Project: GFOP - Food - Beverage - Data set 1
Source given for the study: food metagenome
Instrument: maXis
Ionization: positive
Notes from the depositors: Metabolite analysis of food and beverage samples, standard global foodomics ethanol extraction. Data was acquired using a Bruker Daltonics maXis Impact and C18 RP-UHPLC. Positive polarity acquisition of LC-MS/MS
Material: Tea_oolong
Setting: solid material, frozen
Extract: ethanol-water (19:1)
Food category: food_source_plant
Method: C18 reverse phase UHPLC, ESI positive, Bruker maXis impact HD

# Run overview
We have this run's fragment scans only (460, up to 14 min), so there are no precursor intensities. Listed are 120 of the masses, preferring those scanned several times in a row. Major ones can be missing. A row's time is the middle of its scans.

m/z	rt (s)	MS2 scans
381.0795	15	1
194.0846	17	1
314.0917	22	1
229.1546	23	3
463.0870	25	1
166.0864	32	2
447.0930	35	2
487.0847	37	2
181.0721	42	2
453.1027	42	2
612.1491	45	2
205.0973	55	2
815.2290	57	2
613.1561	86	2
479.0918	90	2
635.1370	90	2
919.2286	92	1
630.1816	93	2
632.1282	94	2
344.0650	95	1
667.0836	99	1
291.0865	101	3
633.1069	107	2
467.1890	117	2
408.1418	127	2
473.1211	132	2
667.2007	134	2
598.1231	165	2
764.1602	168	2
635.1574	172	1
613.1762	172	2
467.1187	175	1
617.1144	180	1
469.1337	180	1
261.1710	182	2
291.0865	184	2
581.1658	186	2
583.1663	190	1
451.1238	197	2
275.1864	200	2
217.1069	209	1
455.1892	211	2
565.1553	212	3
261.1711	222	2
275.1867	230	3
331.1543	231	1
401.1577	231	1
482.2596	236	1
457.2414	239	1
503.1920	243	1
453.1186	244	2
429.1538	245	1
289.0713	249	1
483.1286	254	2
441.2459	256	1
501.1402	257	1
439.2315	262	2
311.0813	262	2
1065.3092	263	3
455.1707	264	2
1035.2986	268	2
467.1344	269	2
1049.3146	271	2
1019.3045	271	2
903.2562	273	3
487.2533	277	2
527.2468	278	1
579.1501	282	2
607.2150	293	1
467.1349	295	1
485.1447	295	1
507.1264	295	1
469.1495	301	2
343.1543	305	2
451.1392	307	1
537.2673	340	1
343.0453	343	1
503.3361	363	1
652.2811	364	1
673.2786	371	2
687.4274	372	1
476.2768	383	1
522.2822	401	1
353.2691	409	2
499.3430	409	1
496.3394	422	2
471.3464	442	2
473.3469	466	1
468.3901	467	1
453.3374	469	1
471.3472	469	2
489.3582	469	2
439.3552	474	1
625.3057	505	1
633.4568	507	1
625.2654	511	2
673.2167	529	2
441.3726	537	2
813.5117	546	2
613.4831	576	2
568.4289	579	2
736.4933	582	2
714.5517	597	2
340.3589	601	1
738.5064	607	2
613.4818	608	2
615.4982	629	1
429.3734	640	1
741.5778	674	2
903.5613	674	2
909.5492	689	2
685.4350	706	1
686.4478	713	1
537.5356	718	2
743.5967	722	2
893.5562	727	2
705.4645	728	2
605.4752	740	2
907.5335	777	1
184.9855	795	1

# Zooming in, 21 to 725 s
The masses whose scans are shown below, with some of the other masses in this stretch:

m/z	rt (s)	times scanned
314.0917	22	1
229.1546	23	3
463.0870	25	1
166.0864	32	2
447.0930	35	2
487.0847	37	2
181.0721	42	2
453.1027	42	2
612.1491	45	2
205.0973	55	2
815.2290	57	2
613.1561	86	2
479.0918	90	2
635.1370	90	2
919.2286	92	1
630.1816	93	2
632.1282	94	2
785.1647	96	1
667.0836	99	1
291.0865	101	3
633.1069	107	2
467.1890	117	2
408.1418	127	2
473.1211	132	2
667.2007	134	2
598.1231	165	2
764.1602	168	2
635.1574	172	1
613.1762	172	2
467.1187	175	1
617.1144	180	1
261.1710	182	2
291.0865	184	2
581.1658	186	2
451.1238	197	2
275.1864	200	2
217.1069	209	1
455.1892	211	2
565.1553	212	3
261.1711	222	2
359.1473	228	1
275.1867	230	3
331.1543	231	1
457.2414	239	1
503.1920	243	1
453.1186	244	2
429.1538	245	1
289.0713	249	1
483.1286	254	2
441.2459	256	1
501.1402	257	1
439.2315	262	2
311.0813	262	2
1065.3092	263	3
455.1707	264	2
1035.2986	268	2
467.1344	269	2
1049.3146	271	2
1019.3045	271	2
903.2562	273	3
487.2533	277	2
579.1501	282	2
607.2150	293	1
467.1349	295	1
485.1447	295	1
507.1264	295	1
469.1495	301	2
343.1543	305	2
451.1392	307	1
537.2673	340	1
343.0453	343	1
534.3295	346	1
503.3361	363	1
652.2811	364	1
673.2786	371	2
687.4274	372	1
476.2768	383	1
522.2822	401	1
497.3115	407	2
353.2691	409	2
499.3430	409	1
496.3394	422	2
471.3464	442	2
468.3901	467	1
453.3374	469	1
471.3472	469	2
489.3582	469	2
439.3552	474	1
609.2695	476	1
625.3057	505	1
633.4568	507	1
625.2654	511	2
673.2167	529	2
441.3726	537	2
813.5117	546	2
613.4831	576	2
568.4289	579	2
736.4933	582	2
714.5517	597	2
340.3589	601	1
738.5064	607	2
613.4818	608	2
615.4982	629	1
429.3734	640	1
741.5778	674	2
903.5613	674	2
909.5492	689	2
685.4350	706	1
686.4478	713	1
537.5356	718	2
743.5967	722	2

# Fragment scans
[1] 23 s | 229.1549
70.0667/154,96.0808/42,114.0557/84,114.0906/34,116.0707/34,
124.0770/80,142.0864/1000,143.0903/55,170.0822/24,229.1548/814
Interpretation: Tentatively Tmap, CC(C(=O)N1CCCC1C(=O)[O-])[N+](C)(C)C (C11H21N2O3, [M]+). Estimated probability 0.68.
Annotated peaks:
- m/z 96.0808 C6H10N+
- m/z 114.0557 C5H8NO2+
- m/z 142.0864 C7H12NO2+ (C4H9NO lost)
- m/z 229.1548 precursor
Structure candidates, most likely first:
- Tmap, CC(C(=O)N1CCCC1C(=O)[O-])[N+](C)(C)C as [M]+: 0.68
- C[N+](C)(C)CCC(=O)N1CCCC1C(=O)O as [M]+ (in silico): 0.03
- none of these: 0.29

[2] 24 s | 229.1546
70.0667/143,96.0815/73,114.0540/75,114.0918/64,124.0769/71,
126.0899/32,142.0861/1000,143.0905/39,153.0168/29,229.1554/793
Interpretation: Tentative composition C11H21N2O3+. The call may need more than this one scan. Estimated probability 0.83.
Annotated peaks:
- m/z 96.0815 C6H10N+
- m/z 114.0540 C5H8NO2+
- m/z 114.0918 C6H12NO+
- m/z 142.0861 C7H12NO2+ (C4H9NO lost)
- m/z 229.1554 precursor
Structure candidates for C11H20N2O3 [M]+, most likely first:
- Tmap, CC(C(=O)N1CCCC1C(=O)[O-])[N+](C)(C)C: 0.48
- none of these: 0.52

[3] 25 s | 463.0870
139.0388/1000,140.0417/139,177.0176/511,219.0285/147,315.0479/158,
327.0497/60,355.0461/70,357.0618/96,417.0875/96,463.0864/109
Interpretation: Tentative composition C21H19O12+. The call may need more than this one scan. Estimated probability 0.74.
Annotated peaks:
- m/z 139.0388 C7H7O3+
- m/z 177.0176 C9H5O4+
- m/z 219.0285 C11H7O5+
- m/z 327.0497 C17H11O7+
- m/z 355.0461 C18H11O8+
- m/z 357.0618 C18H13O8+
- m/z 463.0864 precursor
Structure candidates, most likely first:
- O=C(O)C1OC(Oc2cc(O)c3cc(O)c(-c4ccc(O)c(O)c4)[o+]c3c2)C(O)C(O)C1O as [M]+: 0.13
- O=C(O)C1OC(Oc2cc3c(O)cc(O)cc3[o+]c2-c2ccc(O)c(O)c2)C(O)C(O)C1O as [M]+: 0.11
- Scutellarein-7-glucuronide, O=C(O)C1OC(Oc2cc3oc(-c4ccc(O)cc4)cc(=O)c3c(O)c2O)C(O)C(O)C1O as [M+H]+: 0.03
- none of these: 0.73

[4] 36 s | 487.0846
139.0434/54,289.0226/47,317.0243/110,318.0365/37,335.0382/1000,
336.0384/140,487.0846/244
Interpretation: Tentative composition C21H20NaO12+. Estimated probability 0.83.
Annotated peaks:
- m/z 335.0382 C13H12NaO9+
- m/z 487.0846 precursor

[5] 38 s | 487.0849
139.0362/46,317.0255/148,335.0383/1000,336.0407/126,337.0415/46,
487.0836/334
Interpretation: Tentative composition C21H20NaO12+. Estimated probability 0.83.
Annotated peaks:
- m/z 139.0362 C5H8NaO3+
- m/z 335.0383 C13H12NaO9+
- m/z 487.0836 precursor

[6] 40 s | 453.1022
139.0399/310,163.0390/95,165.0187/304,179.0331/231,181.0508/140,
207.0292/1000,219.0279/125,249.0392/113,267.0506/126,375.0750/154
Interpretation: Tentative formulas, best first: C14H22N4O11P+, score 0.22.

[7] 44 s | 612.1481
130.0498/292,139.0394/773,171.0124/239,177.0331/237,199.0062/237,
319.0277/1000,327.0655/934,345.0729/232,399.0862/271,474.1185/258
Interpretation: By mass alone: 139.0394 C7H7O3+, 130.0498 C5H8NO3+.

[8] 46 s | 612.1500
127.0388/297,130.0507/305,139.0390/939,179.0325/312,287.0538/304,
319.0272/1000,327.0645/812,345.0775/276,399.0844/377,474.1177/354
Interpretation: By mass alone: 139.0390 C7H7O3+, 127.0388 C6H7O3+.

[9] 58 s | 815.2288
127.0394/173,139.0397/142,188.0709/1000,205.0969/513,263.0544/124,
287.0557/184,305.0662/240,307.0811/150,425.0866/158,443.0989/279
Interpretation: By mass alone: 139.0397 C7H7O3+, 127.0394 C6H7O3+.

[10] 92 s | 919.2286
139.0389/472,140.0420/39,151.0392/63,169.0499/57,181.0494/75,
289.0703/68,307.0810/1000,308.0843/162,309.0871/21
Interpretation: By mass alone: 169.0499 C8H9O4+, 139.0389 C7H7O3+.

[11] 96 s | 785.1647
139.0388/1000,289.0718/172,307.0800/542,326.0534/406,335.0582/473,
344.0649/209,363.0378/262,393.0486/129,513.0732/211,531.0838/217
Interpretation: By mass alone: 139.0388 C7H7O3+.

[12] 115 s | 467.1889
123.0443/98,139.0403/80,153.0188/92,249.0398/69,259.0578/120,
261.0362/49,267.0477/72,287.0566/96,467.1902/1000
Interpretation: Tentative composition C21H32NaO10+. Estimated probability 0.52.
Annotated peaks:
- m/z 123.0443 C7H7O2+
- m/z 153.0188 C7H5O4+
- m/z 249.0398 C12H9O6+
- m/z 259.0578 C12H12NaO5+
- m/z 261.0362 C11H10NaO6+
- m/z 267.0477 C10H12NaO7+
- m/z 467.1902 precursor

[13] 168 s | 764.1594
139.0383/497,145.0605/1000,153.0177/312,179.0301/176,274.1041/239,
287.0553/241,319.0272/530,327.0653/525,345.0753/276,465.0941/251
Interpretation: By mass alone: 145.0605 C5H9N2O3+.

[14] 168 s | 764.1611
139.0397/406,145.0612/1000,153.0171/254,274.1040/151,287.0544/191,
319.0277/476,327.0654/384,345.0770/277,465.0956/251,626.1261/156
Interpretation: By mass alone: 145.0612 C5H9N2O3+, 139.0397 C7H7O3+.

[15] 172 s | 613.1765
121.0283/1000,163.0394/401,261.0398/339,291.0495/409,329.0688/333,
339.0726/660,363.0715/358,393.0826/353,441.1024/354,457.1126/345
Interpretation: [M+H]+ of C27H32O16; a weak lead is O=C(CC(=O)c1c(O)c(C2OC(CO)C(O)C(O)C2O)c(O)c(C2OC(CO)C(O)C(O)C2O)c1O)c1ccc(O)cc1 or something close to it. Estimated probability 0.51.
Annotated peaks:
- m/z 121.0283 C7H5O2+
- m/z 163.0394 C9H7O3+
- m/z 261.0398 C13H9O6+
- m/z 291.0495 C14H11O7+
- m/z 339.0726 C15H15O9+
- m/z 363.0715 C17H15O9+
- m/z 393.0826 C18H17O10+
- m/z 441.1024 C19H21O12+
Structure candidates for C27H32O16 [M+H]+, most likely first:
- O=C(CC(=O)c1c(O)c(C2OC(CO)C(O)C(O)C2O)c(O)c(C2OC(CO)C(O)C(O)C2O)c1O)c1ccc(O)cc1: 0.41
- O=C1CC(O)(c2ccc(O)cc2)Oc2c1c(O)c(C1OC(CO)C(O)C(O)C1O)c(O)c2C1OC(CO)C(O)C(O)C1O: 0.14
- none of these: 0.45

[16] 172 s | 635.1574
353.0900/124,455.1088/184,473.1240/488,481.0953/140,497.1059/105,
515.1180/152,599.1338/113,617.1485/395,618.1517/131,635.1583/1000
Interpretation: Elutes with scan 15, and the two masses fit one molecule, C27H32O16, as [M+H]+ there and [M+Na]+ here. That would make the ion C27H32NaO16+.
Annotated peaks:
- m/z 481.0953 C19H22NaO13+
- m/z 497.1059 C23H22NaO11+
- m/z 617.1485 C27H30NaO15+ (H2O lost)
- m/z 635.1583 precursor
Structure candidates for C27H32O16 [M+Na]+, most likely first:
- O=C1CC(O)(c2ccc(O)cc2)Oc2c1c(O)c(C1OC(CO)C(O)C(O)C1O)c(O)c2C1OC(CO)C(O)C(O)C1O: 0.08
- O=C(CC(=O)c1c(O)c(C2OC(CO)C(O)C(O)C2O)c(O)c(C2OC(CO)C(O)C(O)C2O)c1O)c1ccc(O)cc1: 0.06
- none of these: 0.86

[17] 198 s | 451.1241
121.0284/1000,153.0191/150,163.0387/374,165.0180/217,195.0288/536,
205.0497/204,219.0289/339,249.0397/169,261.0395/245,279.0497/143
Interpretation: Tentatively 6C-glucosyl-2-hydroxynaringenin, O=C(CC(=O)c1c(O)cc(O)c(C2OC(CO)C(O)C(O)C2O)c1O)c1ccc(O)cc1 (C21H22O11, [M+H]+). Estimated probability 0.56.
Annotated peaks:
- m/z 121.0284 C7H5O2+
- m/z 153.0191 C7H5O4+
- m/z 163.0387 C9H7O3+
- m/z 165.0180 C8H5O4+
- m/z 195.0288 C9H7O5+
- m/z 205.0497 C11H9O4+
- m/z 219.0289 C11H7O5+
- m/z 249.0397 C12H9O6+
- m/z 261.0395 C13H9O6+
- m/z 279.0497 C13H11O7+
Structure candidates for C21H22O11 [M+H]+, most likely first:
- 6C-glucosyl-2-hydroxynaringenin, O=C(CC(=O)c1c(O)cc(O)c(C2OC(CO)C(O)C(O)C2O)c1O)c1ccc(O)cc1: 0.56
- O=C1CC(O)(c2ccc(O)cc2)Oc2c1c(O)cc(O)c2C1OC(CO)C(O)C(O)C1O: 0.05
- none of these: 0.39

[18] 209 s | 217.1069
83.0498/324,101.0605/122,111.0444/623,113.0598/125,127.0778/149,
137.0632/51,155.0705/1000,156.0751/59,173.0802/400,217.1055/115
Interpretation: Tentatively Lactone G (AA-DEG), O=C1CCCCC(=O)OCCOCCO1 (C10H16O5, [M+H]+). This scan alone may not settle the call. Estimated probability 0.57.
Annotated peaks:
- m/z 83.0498 C5H7O+
- m/z 101.0605 C5H9O2+
- m/z 111.0444 C6H7O2+
- m/z 113.0598 C6H9O2+
- m/z 155.0705 C8H11O3+ (C2H6O2 lost)
- m/z 173.0802 C8H13O4+ (C2H4O lost)
- m/z 217.1055 precursor
Structure candidates for C10H16O5 [M+H]+, most likely first:
- Lactone G (AA-DEG), O=C1CCCCC(=O)OCCOCCO1: 0.57
- none of these: 0.43

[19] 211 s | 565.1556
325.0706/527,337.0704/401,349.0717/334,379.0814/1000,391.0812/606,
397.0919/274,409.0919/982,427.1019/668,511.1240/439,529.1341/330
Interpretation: Ion formula C26H29O14+; adduct and structure open. Estimated probability 1.00.
Annotated peaks:
- m/z 325.0706 C18H13O6+
- m/z 337.0704 C19H13O6+
- m/z 397.0919 C21H17O8+
- m/z 427.1019 C22H19O9+
- m/z 511.1240 C26H23O11+ (3 H2O lost)
- m/z 529.1341 C26H25O12+ (2 H2O lost)

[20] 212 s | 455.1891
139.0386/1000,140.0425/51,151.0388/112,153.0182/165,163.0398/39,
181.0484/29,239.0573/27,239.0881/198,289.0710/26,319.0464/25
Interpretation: Appears at about the same time as scan 18, and together they fit one molecule, C10H16O5, as [M+H]+ there and [2M+Na]+ here. That would make the ion C20H32NaO10+.
Annotated peaks:
- m/z 139.0386 C7H7O3+
- m/z 151.0388 C8H7O3+
- m/z 153.0182 C7H5O4+

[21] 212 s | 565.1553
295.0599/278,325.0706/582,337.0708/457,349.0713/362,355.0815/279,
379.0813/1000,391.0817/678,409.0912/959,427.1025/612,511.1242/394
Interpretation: Ion formula C26H29O14+; adduct and structure open. Estimated probability 1.00. Class: Flavonoids.
Annotated peaks:
- m/z 295.0599 C17H11O5+
- m/z 325.0706 C18H13O6+
- m/z 337.0708 C19H13O6+
- m/z 355.0815 C19H15O7+
- m/z 427.1025 C22H19O9+
- m/z 511.1242 C26H23O11+ (3 H2O lost)

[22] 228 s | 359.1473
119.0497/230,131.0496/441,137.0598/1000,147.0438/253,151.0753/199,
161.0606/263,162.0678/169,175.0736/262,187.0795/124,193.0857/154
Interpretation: Tentatively COc1cc(C(O)C(CO)Oc2ccc(C=CCO)cc2OC)ccc1O (C20H24O7, [M+H-H2O]+). Estimated probability 0.57.
Annotated peaks:
- m/z 119.0497 C8H7O+
- m/z 131.0496 C9H7O+
- m/z 137.0598 C8H9O2+
- m/z 147.0438 C9H7O2+
- m/z 151.0753 C9H11O2+
- m/z 161.0606 C10H9O2+
- m/z 162.0678 C10H10O2+•
- m/z 193.0857 C11H13O3+
Structure candidates for C20H24O7 [M+H-H2O]+, most likely first:
- COc1cc(C(O)C(CO)Oc2ccc(C=CCO)cc2OC)ccc1O: 0.57
- none of these: 0.43

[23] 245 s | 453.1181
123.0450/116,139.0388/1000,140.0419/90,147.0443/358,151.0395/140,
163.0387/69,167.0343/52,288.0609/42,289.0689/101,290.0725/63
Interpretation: [M+H]+ of C24H20O9; a weak lead is Epigallocatechin 3-O-p-coumarate, O=C(C=Cc1ccc(O)cc1)OC1Cc2c(O)cc(O)cc2OC1c1cc(O)c(O)c(O)c1 or something close to it. Estimated probability 0.52.
Annotated peaks:
- m/z 123.0450 C7H7O2+
- m/z 139.0388 C7H7O3+
- m/z 147.0443 C9H7O2+
- m/z 151.0395 C8H7O3+
- m/z 163.0387 C9H7O3+
- m/z 167.0343 C8H7O4+
Structure candidates for C24H20O9 [M+H]+, most likely first:
- Epigallocatechin 3-O-p-coumarate, O=C(C=Cc1ccc(O)cc1)OC1Cc2c(O)cc(O)cc2OC1c1cc(O)c(O)c(O)c1: 0.38
- none of these: 0.62

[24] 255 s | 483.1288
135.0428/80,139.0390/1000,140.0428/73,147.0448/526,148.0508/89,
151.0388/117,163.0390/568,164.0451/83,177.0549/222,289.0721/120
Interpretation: [M+H]+ of C25H22O10; a weak lead is Epigallocatechin-3-O-ferulate, COc1cc(C=CC(=O)OC2Cc3c(O)cc(O)cc3OC2c2cc(O)c(O)c(O)c2)ccc1O or something close to it. Estimated probability 0.52.
Annotated peaks:
- m/z 139.0390 C7H7O3+
- m/z 147.0448 C9H7O2+
- m/z 151.0388 C8H7O3+
- m/z 163.0390 C9H7O3+
- m/z 177.0549 C10H9O3+
Structure candidates for C25H22O10 [M+H]+, most likely first:
- Epigallocatechin-3-O-ferulate, COc1cc(C=CC(=O)OC2Cc3c(O)cc(O)cc3OC2c2cc(O)c(O)c(O)c2)ccc1O: 0.36
- none of these: 0.64

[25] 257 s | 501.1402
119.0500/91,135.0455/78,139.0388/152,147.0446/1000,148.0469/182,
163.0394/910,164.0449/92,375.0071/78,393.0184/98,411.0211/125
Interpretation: Tentative composition C25H25O11+. This ion alone may not settle the call. Estimated probability 0.78.
Annotated peaks:
- m/z 119.0500 C8H7O+
- m/z 139.0388 C7H7O3+
- m/z 147.0446 C9H7O2+
- m/z 163.0394 C9H7O3+

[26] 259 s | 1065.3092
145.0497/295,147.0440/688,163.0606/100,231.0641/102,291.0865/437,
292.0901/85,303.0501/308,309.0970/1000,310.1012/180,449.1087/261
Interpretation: [M+H]+ of C48H56O27; a weak lead is CC1OC(Oc2cc(O)c3c(=O)c(OC4OC(COC5OC(C)C(OC(=O)C=Cc6ccc(O)cc6)C(OC6OC(CO)C(O)C(O)C6O)C5O)C(O)C(O)C4O)c(-c4ccc(O)c(O)c4)oc3c2)C(O)C(O)C1O or something close to it. Estimated probability 0.53.
Annotated peaks:
- m/z 145.0497 C6H9O4+
- m/z 147.0440 C9H7O2+
- m/z 163.0606 C6H11O5+
- m/z 291.0865 C15H15O6+
- m/z 303.0501 C15H11O7+
- m/z 309.0970 C15H17O7+
- m/z 449.1087 C21H21O11+

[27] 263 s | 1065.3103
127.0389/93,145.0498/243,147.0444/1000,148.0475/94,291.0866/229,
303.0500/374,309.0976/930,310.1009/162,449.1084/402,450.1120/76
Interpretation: [M+H]+ of C48H56O27; a weak lead is CC1OC(Oc2cc(O)c3c(=O)c(OC4OC(COC5OC(C)C(OC(=O)C=Cc6ccc(O)cc6)C(OC6OC(CO)C(O)C(O)C6O)C5O)C(O)C(O)C4O)c(-c4ccc(O)c(O)c4)oc3c2)C(O)C(O)C1O or something close to it. Estimated probability 0.53. Class: Flavonoids.
Annotated peaks:
- m/z 127.0389 C6H7O3+
- m/z 145.0498 C6H9O4+
- m/z 147.0444 C9H7O2+
- m/z 291.0866 C15H15O6+
- m/z 303.0500 C15H11O7+
- m/z 309.0976 C15H17O7+
- m/z 449.1084 C21H21O11+

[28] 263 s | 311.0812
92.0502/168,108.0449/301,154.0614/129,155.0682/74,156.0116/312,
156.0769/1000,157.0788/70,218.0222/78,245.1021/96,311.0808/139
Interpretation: Likely Sulfadimethoxine, COc1cc(NS(=O)(=O)c2ccc(N)cc2)nc(OC)n1 (C12H14N4O4S, [M+H]+). Estimated probability 0.79.
Annotated peaks:
- m/z 92.0502 C6H6N+
- m/z 108.0449 C6H6NO+
- m/z 154.0614 C6H8N3O2+
- m/z 156.0116 C6H6NO2S+
- m/z 156.0769 C6H10N3O2+
- m/z 218.0222 C6H8N3O4S+ (C6H7N lost)
- m/z 311.0808 precursor
Structure candidates for C12H14N4O4S [M+H]+, most likely first:
- Sulfadimethoxine, COc1cc(NS(=O)(=O)c2ccc(N)cc2)nc(OC)n1: 0.79
- sulphamoprine, COc1cc(OC)nc(NS(=O)(=O)c2ccc(N)cc2)n1: 0.09
- Sulfadoxine, COc1ncnc(NS(=O)(=O)c2ccc(N)cc2)c1OC: 0.05
- none of these: 0.07

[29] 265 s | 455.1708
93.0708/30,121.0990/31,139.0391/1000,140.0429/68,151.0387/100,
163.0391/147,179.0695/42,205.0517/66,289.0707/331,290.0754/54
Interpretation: Tentative composition C25H27O8+. Estimated probability 0.76.
Annotated peaks:
- m/z 139.0391 C7H7O3+
- m/z 151.0387 C8H7O3+
- m/z 163.0391 C9H7O3+
- m/z 179.0695 C10H11O3+
- m/z 289.0707 C15H13O6+

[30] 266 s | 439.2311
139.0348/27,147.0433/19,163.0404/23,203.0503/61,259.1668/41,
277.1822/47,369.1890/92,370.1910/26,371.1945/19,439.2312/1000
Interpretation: Ion formula C21H36NaO8+; adduct and structure open. This scan alone may not settle the call.

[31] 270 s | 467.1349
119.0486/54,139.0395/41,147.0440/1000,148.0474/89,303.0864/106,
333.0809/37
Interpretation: Tentative composition C25H23O9+. Estimated probability 0.87.
Annotated peaks:
- m/z 119.0486 C8H7O+
- m/z 139.0395 C7H7O3+
- m/z 147.0440 C9H7O2+
- m/z 303.0864 C16H15O6+

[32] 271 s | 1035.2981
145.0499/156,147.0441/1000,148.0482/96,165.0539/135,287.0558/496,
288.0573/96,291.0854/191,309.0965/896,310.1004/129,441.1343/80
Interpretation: [M+H]+ of C47H54O26; a weak lead is CC1OC(OCC2OC(Oc3c(-c4ccc(O)cc4)oc4cc(O)cc(O)c4c3=O)C(OC(=O)C=Cc3ccc(O)cc3)C(OC3OCC(O)C(O)C3O)C2O)C(O)C(OC2OC(CO)C(O)C(O)C2O)C1O or something close to it. Estimated probability 0.53. Class: Flavonoids.
Annotated peaks:
- m/z 145.0499 C6H9O4+
- m/z 147.0441 C9H7O2+
- m/z 165.0539 C9H9O3+
- m/z 287.0558 C15H11O6+
- m/z 309.0965 C15H17O7+
- m/z 441.1343 C27H21O6+
Structure candidates for C47H54O26 [M+H]+, most likely first:
- CC1OC(OCC2OC(Oc3c(-c4ccc(O)cc4)oc4cc(O)cc(O)c4c3=O)C(OC(=O)C=Cc3ccc(O)cc3)C(OC3OCC(O)C(O)C3O)C2O)C(O)C(OC2OC(CO)C(O)C(O)C2O)C1O: 0.40
- CC1OC(OCC2OC(Oc3c(-c4ccc(O)cc4)oc4cc(O)cc(O)c4c3=O)C(OC(=O)C=Cc3ccc(O)cc3)C(OC3OC(CO)C(O)C(O)C3O)C2O)C(O)C(OC2OCC(O)C(O)C2O)C1O (in silico): 0.04
- none of these: 0.56

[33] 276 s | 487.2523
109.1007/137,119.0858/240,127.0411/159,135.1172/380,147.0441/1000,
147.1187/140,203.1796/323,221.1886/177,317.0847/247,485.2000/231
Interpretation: By mass alone: 135.1172 C10H15+, 119.0858 C9H11+, 109.1007 C8H13+.

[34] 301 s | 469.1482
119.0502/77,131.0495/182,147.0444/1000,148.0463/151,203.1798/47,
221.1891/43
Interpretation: Tentative composition C25H25O9+. Estimated probability 0.84.
Annotated peaks:
- m/z 131.0495 C9H7O+
- m/z 147.0444 C9H7O2+

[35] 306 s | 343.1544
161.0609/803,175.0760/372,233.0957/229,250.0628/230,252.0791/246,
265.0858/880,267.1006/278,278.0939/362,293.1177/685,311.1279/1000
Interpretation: Ion C20H23O5+, likely [M+H]+ of C20H22O5; structure open. Estimated probability 0.80.
Annotated peaks:
- m/z 175.0760 C11H11O2+
- m/z 233.0957 C17H13O+
- m/z 252.0791 C16H12O3+•
- m/z 265.0858 C17H13O3+
- m/z 278.0939 C18H14O3+•
- m/z 293.1177 C19H17O3+
- m/z 311.1279 C19H19O4+ (CH4O lost)
Structure candidates, most likely first:
- Dihydrodehydrodiconiferyl alcohol, COc1cc(C2Oc3c(OC)cc(CCCO)cc3C2CO)ccc1O as [M+H-H2O]+: 0.12
- COc1cc(-c2oc3c(OC)cc(CCCO)cc3c2C)ccc1O as [M+H]+ (in silico): 0.03
- none of these: 0.85

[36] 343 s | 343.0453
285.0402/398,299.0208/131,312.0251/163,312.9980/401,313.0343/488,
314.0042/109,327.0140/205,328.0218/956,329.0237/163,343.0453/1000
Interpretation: Tentatively COc1cc2c(=O)oc3c4c(cc5c(=O)oc(c1OC)c2c35)OCO4 (C17H10O8, [M+H]+). Estimated probability 0.51.
Annotated peaks:
- m/z 285.0402 C15H9O6+ (C2H2O2 lost)
- m/z 313.0343 C16H9O7+ (CH2O lost)
- m/z 343.0453 precursor
Structure candidates for C17H10O8 [M+H]+, most likely first:
- COc1cc2c(=O)oc3c4c(cc5c(=O)oc(c1OC)c2c35)OCO4: 0.51
- none of these: 0.49

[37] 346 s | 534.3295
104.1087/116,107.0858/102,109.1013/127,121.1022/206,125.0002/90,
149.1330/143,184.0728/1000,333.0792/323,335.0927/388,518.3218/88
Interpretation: By mass alone: 149.1330 C11H17+, 109.1013 C8H13+, 107.0858 C8H11+.

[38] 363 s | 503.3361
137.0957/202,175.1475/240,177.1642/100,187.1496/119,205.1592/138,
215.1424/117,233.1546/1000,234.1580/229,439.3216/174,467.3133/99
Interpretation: Ion C30H47O6+, likely [M+H]+ of C30H46O6; structure open. Estimated probability 0.82.
Annotated peaks:
- m/z 137.0957 C9H13O+
- m/z 175.1475 C13H19+
- m/z 177.1642 C13H21+
- m/z 205.1592 C14H21O+
- m/z 215.1424 C15H19O+
- m/z 233.1546 C15H21O2+
- m/z 439.3216 C29H43O3+ (CH2O2 + H2O lost)

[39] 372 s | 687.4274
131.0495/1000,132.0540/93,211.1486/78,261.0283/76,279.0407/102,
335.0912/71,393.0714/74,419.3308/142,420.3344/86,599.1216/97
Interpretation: Tentative composition C43H59O7+. Estimated probability 0.54.
Annotated peaks:
- m/z 131.0495 C9H7O+
- m/z 211.1486 C16H19+
- m/z 335.0912 C20H15O5+
- m/z 419.3308 C30H43O+

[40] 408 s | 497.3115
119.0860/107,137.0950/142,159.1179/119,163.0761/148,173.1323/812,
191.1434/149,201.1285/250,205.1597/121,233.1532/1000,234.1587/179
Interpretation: Tentative composition C27H45O8+. Estimated probability 0.80.
Annotated peaks:
- m/z 119.0860 C9H11+
- m/z 159.1179 C12H15+
- m/z 163.0761 C10H11O2+
- m/z 173.1323 C13H17+
- m/z 191.1434 C13H19O+
- m/z 201.1285 C14H17O+
- m/z 205.1597 C14H21O+
- m/z 233.1532 C15H21O2+

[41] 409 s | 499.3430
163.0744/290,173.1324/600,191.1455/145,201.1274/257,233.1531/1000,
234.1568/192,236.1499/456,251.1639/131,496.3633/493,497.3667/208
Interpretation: Tentative composition C31H47O5+.

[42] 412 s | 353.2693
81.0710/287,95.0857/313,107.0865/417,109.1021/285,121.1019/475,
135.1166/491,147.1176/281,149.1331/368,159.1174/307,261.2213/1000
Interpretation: Tentatively the lipid MG 18:3 (C21H36O4, [M+H]+). Estimated probability 0.51.
Annotated peaks:
- m/z 95.0857 C7H11+
- m/z 107.0865 C8H11+
- m/z 109.1021 C8H13+
- m/z 121.1019 C9H13+
- m/z 135.1166 C10H15+
- m/z 147.1176 C11H15+
- m/z 149.1331 C11H17+
- m/z 159.1174 C12H15+
- m/z 261.2213 C18H29O+ (C3H8O3 lost)

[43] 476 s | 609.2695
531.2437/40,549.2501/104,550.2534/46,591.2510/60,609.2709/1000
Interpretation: Tentative composition C34H41O10+.

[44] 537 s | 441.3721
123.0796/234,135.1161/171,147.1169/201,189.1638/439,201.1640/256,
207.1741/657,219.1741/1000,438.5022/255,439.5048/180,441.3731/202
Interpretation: Ion C30H49O2+, likely [M+H]+ of C30H48O2; structure open. Estimated probability 0.80.
Annotated peaks:
- m/z 123.0796 C8H11O+
- m/z 135.1161 C10H15+
- m/z 147.1169 C11H15+
- m/z 189.1638 C14H21+
- m/z 201.1640 C15H21+
- m/z 207.1741 C14H23O+
- m/z 219.1741 C15H23O+
- m/z 441.3731 precursor

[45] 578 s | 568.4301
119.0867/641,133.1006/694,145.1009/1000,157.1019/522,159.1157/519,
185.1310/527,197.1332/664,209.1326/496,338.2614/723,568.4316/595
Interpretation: By mass alone: 157.1019 C12H13+, 145.1009 C11H13+.

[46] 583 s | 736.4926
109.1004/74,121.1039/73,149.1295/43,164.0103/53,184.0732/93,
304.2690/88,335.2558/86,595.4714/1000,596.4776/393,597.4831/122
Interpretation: Ion formula C41H71NO8P+; adduct and structure open. Estimated probability 0.97. Class: Glycerophospholipids. This scan alone may not settle the call.
Annotated peaks:
- m/z 109.1004 C8H13+
- m/z 164.0103 C4H7NO4P+
- m/z 184.0732 C5H15NO4P+
- m/z 595.4714 C39H63O4+

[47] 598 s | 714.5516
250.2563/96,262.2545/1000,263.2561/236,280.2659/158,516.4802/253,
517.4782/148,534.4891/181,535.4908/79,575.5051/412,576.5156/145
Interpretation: Ion formula C40H76NO9+; adduct and structure open. This scan alone may not settle the call.

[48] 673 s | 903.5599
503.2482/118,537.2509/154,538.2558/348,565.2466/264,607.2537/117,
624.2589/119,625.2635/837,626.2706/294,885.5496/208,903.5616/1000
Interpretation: Tentative composition C55H75N4O7+. The call may need more than this one scan.

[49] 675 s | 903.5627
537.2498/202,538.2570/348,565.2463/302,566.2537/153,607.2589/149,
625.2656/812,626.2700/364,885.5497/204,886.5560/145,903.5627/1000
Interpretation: Tentative composition C55H75N4O7+. The call may need more than this one scan. Estimated probability 0.64.
Annotated peaks:
- m/z 537.2498 C32H33N4O4+
- m/z 538.2570 C29H36N3O7+
- m/z 566.2537 C35H36NO6+
- m/z 607.2589 C37H37NO7+•
- m/z 625.2656 C35H37N4O7+
- m/z 885.5497 C55H73N4O6+ (H2O lost)
- m/z 903.5627 precursor
Structure candidates for C55H74N4O7 [M+H]+, most likely first:
- C=Cc1c(C)c2cc3nc(c4c5nc(cc6[nH]c(cc1[nH]2)c(C)c6CC)C(C)=C5C(=O)OC4(O)C(=O)OC)C(CCC(=O)OCC=C(C)CCCC(C)CCCC(C)CCCC(C)C)C3C: 0.10
- none of these: 0.90

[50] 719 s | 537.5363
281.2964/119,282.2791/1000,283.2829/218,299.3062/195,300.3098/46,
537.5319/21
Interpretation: [M+H]+ of C34H68N2O2; a weak lead is N-[2-(hexadecanoylamino)ethyl]hexadecanamide, CCCCCCCCCCCCCCCC(=O)NCCNC(=O)CCCCCCCCCCCCCCC or something close to it. Estimated probability 0.68.
Annotated peaks:
- m/z 281.2964 C18H37N2+
- m/z 282.2791 C18H36NO+
- m/z 299.3062 C18H39N2O+
- m/z 537.5319 precursor

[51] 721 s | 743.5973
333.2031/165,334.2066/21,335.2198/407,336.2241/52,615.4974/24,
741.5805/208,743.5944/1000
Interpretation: Tentative composition C48H80NaO4+. Estimated probability 0.53.
Annotated peaks:
- m/z 333.2031 C18H30NaO4+
- m/z 335.2198 C18H32NaO4+
- m/z 743.5944 precursor

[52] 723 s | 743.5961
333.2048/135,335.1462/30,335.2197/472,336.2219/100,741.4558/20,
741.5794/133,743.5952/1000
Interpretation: Tentative composition C48H80NaO4+. Estimated probability 0.53.
Annotated peaks:
- m/z 333.2048 C18H30NaO4+
- m/z 335.2197 C18H32NaO4+
- m/z 743.5952 precursor

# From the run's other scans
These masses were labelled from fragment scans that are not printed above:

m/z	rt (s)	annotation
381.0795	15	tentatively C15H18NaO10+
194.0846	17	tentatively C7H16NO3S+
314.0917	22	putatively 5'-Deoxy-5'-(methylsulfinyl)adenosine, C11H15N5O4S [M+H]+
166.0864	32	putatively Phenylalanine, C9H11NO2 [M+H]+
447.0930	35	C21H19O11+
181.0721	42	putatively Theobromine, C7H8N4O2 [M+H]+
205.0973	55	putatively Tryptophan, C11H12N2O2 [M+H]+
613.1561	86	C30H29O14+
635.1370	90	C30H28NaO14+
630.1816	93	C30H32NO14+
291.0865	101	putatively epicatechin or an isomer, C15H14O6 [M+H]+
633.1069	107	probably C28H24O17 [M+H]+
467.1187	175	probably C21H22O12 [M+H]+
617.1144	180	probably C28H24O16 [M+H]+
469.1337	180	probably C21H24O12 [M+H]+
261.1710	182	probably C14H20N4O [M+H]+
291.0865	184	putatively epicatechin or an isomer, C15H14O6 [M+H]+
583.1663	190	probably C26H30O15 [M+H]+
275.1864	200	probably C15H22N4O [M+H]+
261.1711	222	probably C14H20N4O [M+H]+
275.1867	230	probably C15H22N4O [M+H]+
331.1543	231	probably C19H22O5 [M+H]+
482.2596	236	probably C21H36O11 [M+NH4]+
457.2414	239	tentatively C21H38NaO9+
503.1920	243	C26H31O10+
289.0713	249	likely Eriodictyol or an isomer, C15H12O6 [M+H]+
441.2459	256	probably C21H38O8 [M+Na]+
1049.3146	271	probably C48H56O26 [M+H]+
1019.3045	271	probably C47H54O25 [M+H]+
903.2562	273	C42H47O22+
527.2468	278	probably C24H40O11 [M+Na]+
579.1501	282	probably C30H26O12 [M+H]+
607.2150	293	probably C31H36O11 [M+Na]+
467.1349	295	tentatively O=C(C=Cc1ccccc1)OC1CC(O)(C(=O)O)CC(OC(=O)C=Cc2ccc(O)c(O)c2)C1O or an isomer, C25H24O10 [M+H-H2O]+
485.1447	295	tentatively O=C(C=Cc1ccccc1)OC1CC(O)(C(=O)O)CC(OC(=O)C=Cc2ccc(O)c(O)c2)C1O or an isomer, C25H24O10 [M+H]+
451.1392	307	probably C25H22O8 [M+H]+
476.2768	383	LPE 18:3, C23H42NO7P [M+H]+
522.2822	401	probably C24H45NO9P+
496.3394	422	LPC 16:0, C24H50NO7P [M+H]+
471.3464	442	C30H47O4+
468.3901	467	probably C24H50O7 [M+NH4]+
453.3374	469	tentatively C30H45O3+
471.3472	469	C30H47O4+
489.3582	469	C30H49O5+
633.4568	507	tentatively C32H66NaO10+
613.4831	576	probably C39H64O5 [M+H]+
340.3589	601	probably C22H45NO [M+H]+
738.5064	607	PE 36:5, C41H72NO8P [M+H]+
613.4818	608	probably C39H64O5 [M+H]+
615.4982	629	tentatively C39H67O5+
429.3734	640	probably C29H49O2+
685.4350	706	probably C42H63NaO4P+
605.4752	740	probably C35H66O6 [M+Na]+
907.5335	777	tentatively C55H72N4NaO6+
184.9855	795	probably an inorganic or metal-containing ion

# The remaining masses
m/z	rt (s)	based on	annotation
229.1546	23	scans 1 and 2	tentatively Tmap, C11H21N2O3 [M]+
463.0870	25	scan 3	tentatively C21H19O12+
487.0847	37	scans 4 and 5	tentatively C21H20NaO12+
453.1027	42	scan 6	unlabelled
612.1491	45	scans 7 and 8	unlabelled
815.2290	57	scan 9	unlabelled
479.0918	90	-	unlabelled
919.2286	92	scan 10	unlabelled
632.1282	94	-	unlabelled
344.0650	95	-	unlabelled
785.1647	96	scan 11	unlabelled
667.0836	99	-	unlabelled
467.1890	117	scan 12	tentatively C21H32NaO10+
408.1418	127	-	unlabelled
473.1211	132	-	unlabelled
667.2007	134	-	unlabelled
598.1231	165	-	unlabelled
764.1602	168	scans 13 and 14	unlabelled
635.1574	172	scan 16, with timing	probably [M+Na]+ of the molecule that gives 613.1762 (C27H32O16)
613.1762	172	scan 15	tentatively O=C(CC(=O)c1c(O)c(C2OC(CO)C(O)C(O)C2O)c(O)c(C2OC(CO)C(O)C(O)C2O)c1O)c1ccc(O)cc1 or an isomer, C27H32O16 [M+H]+
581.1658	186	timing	probably [2M+H]+ of the molecule that gives 291.0865 (putatively epicatechin or an isomer)
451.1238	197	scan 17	tentatively 6C-glucosyl-2-hydroxynaringenin, C21H22O11 [M+H]+
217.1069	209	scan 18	tentatively Lactone G (AA-DEG), C10H16O5 [M+H]+, usually a lab contaminant
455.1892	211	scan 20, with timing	probably [2M+Na]+ of the molecule that gives 217.1069 (tentatively Lactone G (AA-DEG)), usually a lab contaminant
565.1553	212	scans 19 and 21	C26H29O14+
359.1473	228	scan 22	tentatively COc1cc(C(O)C(CO)Oc2ccc(C=CCO)cc2OC)ccc1O, C20H24O7 [M+H-H2O]+
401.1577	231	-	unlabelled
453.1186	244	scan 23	tentatively Epigallocatechin 3-O-p-coumarate or an isomer, C24H20O9 [M+H]+
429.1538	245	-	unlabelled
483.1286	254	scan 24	tentatively Epigallocatechin-3-O-ferulate or an isomer, C25H22O10 [M+H]+
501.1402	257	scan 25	tentatively C25H25O11+
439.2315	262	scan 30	probably C21H36NaO8+
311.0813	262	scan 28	likely Sulfadimethoxine, C12H14N4O4S [M+H]+, often an added standard
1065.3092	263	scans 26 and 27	tentatively CC1OC(Oc2cc(O)c3c(=O)c(OC4OC(COC5OC(C)C(OC(=O)C=Cc6ccc(O)cc6)C(OC6OC(CO)C(O)C(O)C6O)C5O)C(O)C(O)C4O)c(-c4ccc(O)c(O)c4)oc3c2)C(O)C(O)C1O or an isomer, C48H56O27 [M+H]+
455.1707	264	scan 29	tentatively C25H27O8+
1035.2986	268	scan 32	tentatively CC1OC(OCC2OC(Oc3c(-c4ccc(O)cc4)oc4cc(O)cc(O)c4c3=O)C(OC(=O)C=Cc3ccc(O)cc3)C(OC3OCC(O)C(O)C3O)C2O)C(O)C(OC2OC(CO)C(O)C(O)C2O)C1O or an isomer, C47H54O26 [M+H]+
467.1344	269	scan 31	tentatively C25H23O9+
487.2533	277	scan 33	unlabelled
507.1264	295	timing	probably [M+Na]+ of the molecule that gives 485.1447 (C25H24O10)
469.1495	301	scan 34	tentatively C25H25O9+
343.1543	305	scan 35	probably C20H22O5 [M+H]+
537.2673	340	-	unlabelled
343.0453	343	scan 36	tentatively COc1cc2c(=O)oc3c4c(cc5c(=O)oc(c1OC)c2c35)OCO4, C17H10O8 [M+H]+
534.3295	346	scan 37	unlabelled
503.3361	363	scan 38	probably C30H46O6 [M+H]+
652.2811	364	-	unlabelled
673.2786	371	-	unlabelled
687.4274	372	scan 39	tentatively C43H59O7+
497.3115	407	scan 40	tentatively C27H45O8+
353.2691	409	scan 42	tentatively MG 18:3, C21H36O4 [M+H]+
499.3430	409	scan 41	tentatively C31H47O5+
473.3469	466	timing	probably [M+Na]+ of the molecule that gives 468.3901 (C24H50O7)
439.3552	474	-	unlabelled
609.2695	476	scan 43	tentatively C34H41O10+
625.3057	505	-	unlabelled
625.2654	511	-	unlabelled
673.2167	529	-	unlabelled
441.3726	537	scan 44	probably C30H48O2 [M+H]+
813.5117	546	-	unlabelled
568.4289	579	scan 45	unlabelled
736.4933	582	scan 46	probably C41H71NO8P+
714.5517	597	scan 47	probably C40H76NO9+
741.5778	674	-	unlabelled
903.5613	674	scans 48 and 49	tentatively C55H75N4O7+
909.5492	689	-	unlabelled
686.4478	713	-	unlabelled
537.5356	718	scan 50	tentatively N-[2-(hexadecanoylamino)ethyl]hexadecanamide or an isomer, C34H68N2O2 [M+H]+, usually a lab contaminant
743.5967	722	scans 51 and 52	tentatively C48H80NaO4+
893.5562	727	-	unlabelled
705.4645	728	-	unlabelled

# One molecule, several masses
- At 172 s, 2 masses probably come from one molecule, tentatively O=C(CC(=O)c1c(O)c(C2OC(CO)C(O)C(O)C2O)c(O)c(C2OC(CO)C(O)C(O)C2O)c1O)c1ccc(O)cc1 or an isomer (C27H32O16): 613.1762 [M+H]+ and 635.1574 [M+Na]+.
- At 184 s, 2 masses probably come from one molecule, putatively epicatechin or an isomer (C15H14O6): 291.0865 [M+H]+ and 581.1658 [2M+H]+.
- At 209 s, 2 masses probably come from one molecule, tentatively Lactone G (AA-DEG) (C10H16O5), usually a lab contaminant: 217.1069 [M+H]+ and 455.1892 [2M+Na]+.
- At 295 s, 2 masses probably come from one molecule, tentatively O=C(C=Cc1ccccc1)OC1CC(O)(C(=O)O)CC(OC(=O)C=Cc2ccc(O)c(O)c2)C1O or an isomer (C25H24O10): 485.1447 [M+H]+ and 507.1264 [M+Na]+.
- At 467 s, 2 masses probably come from one molecule, C24H50O7: 468.3901 [M+NH4]+ and 473.3469 [M+Na]+.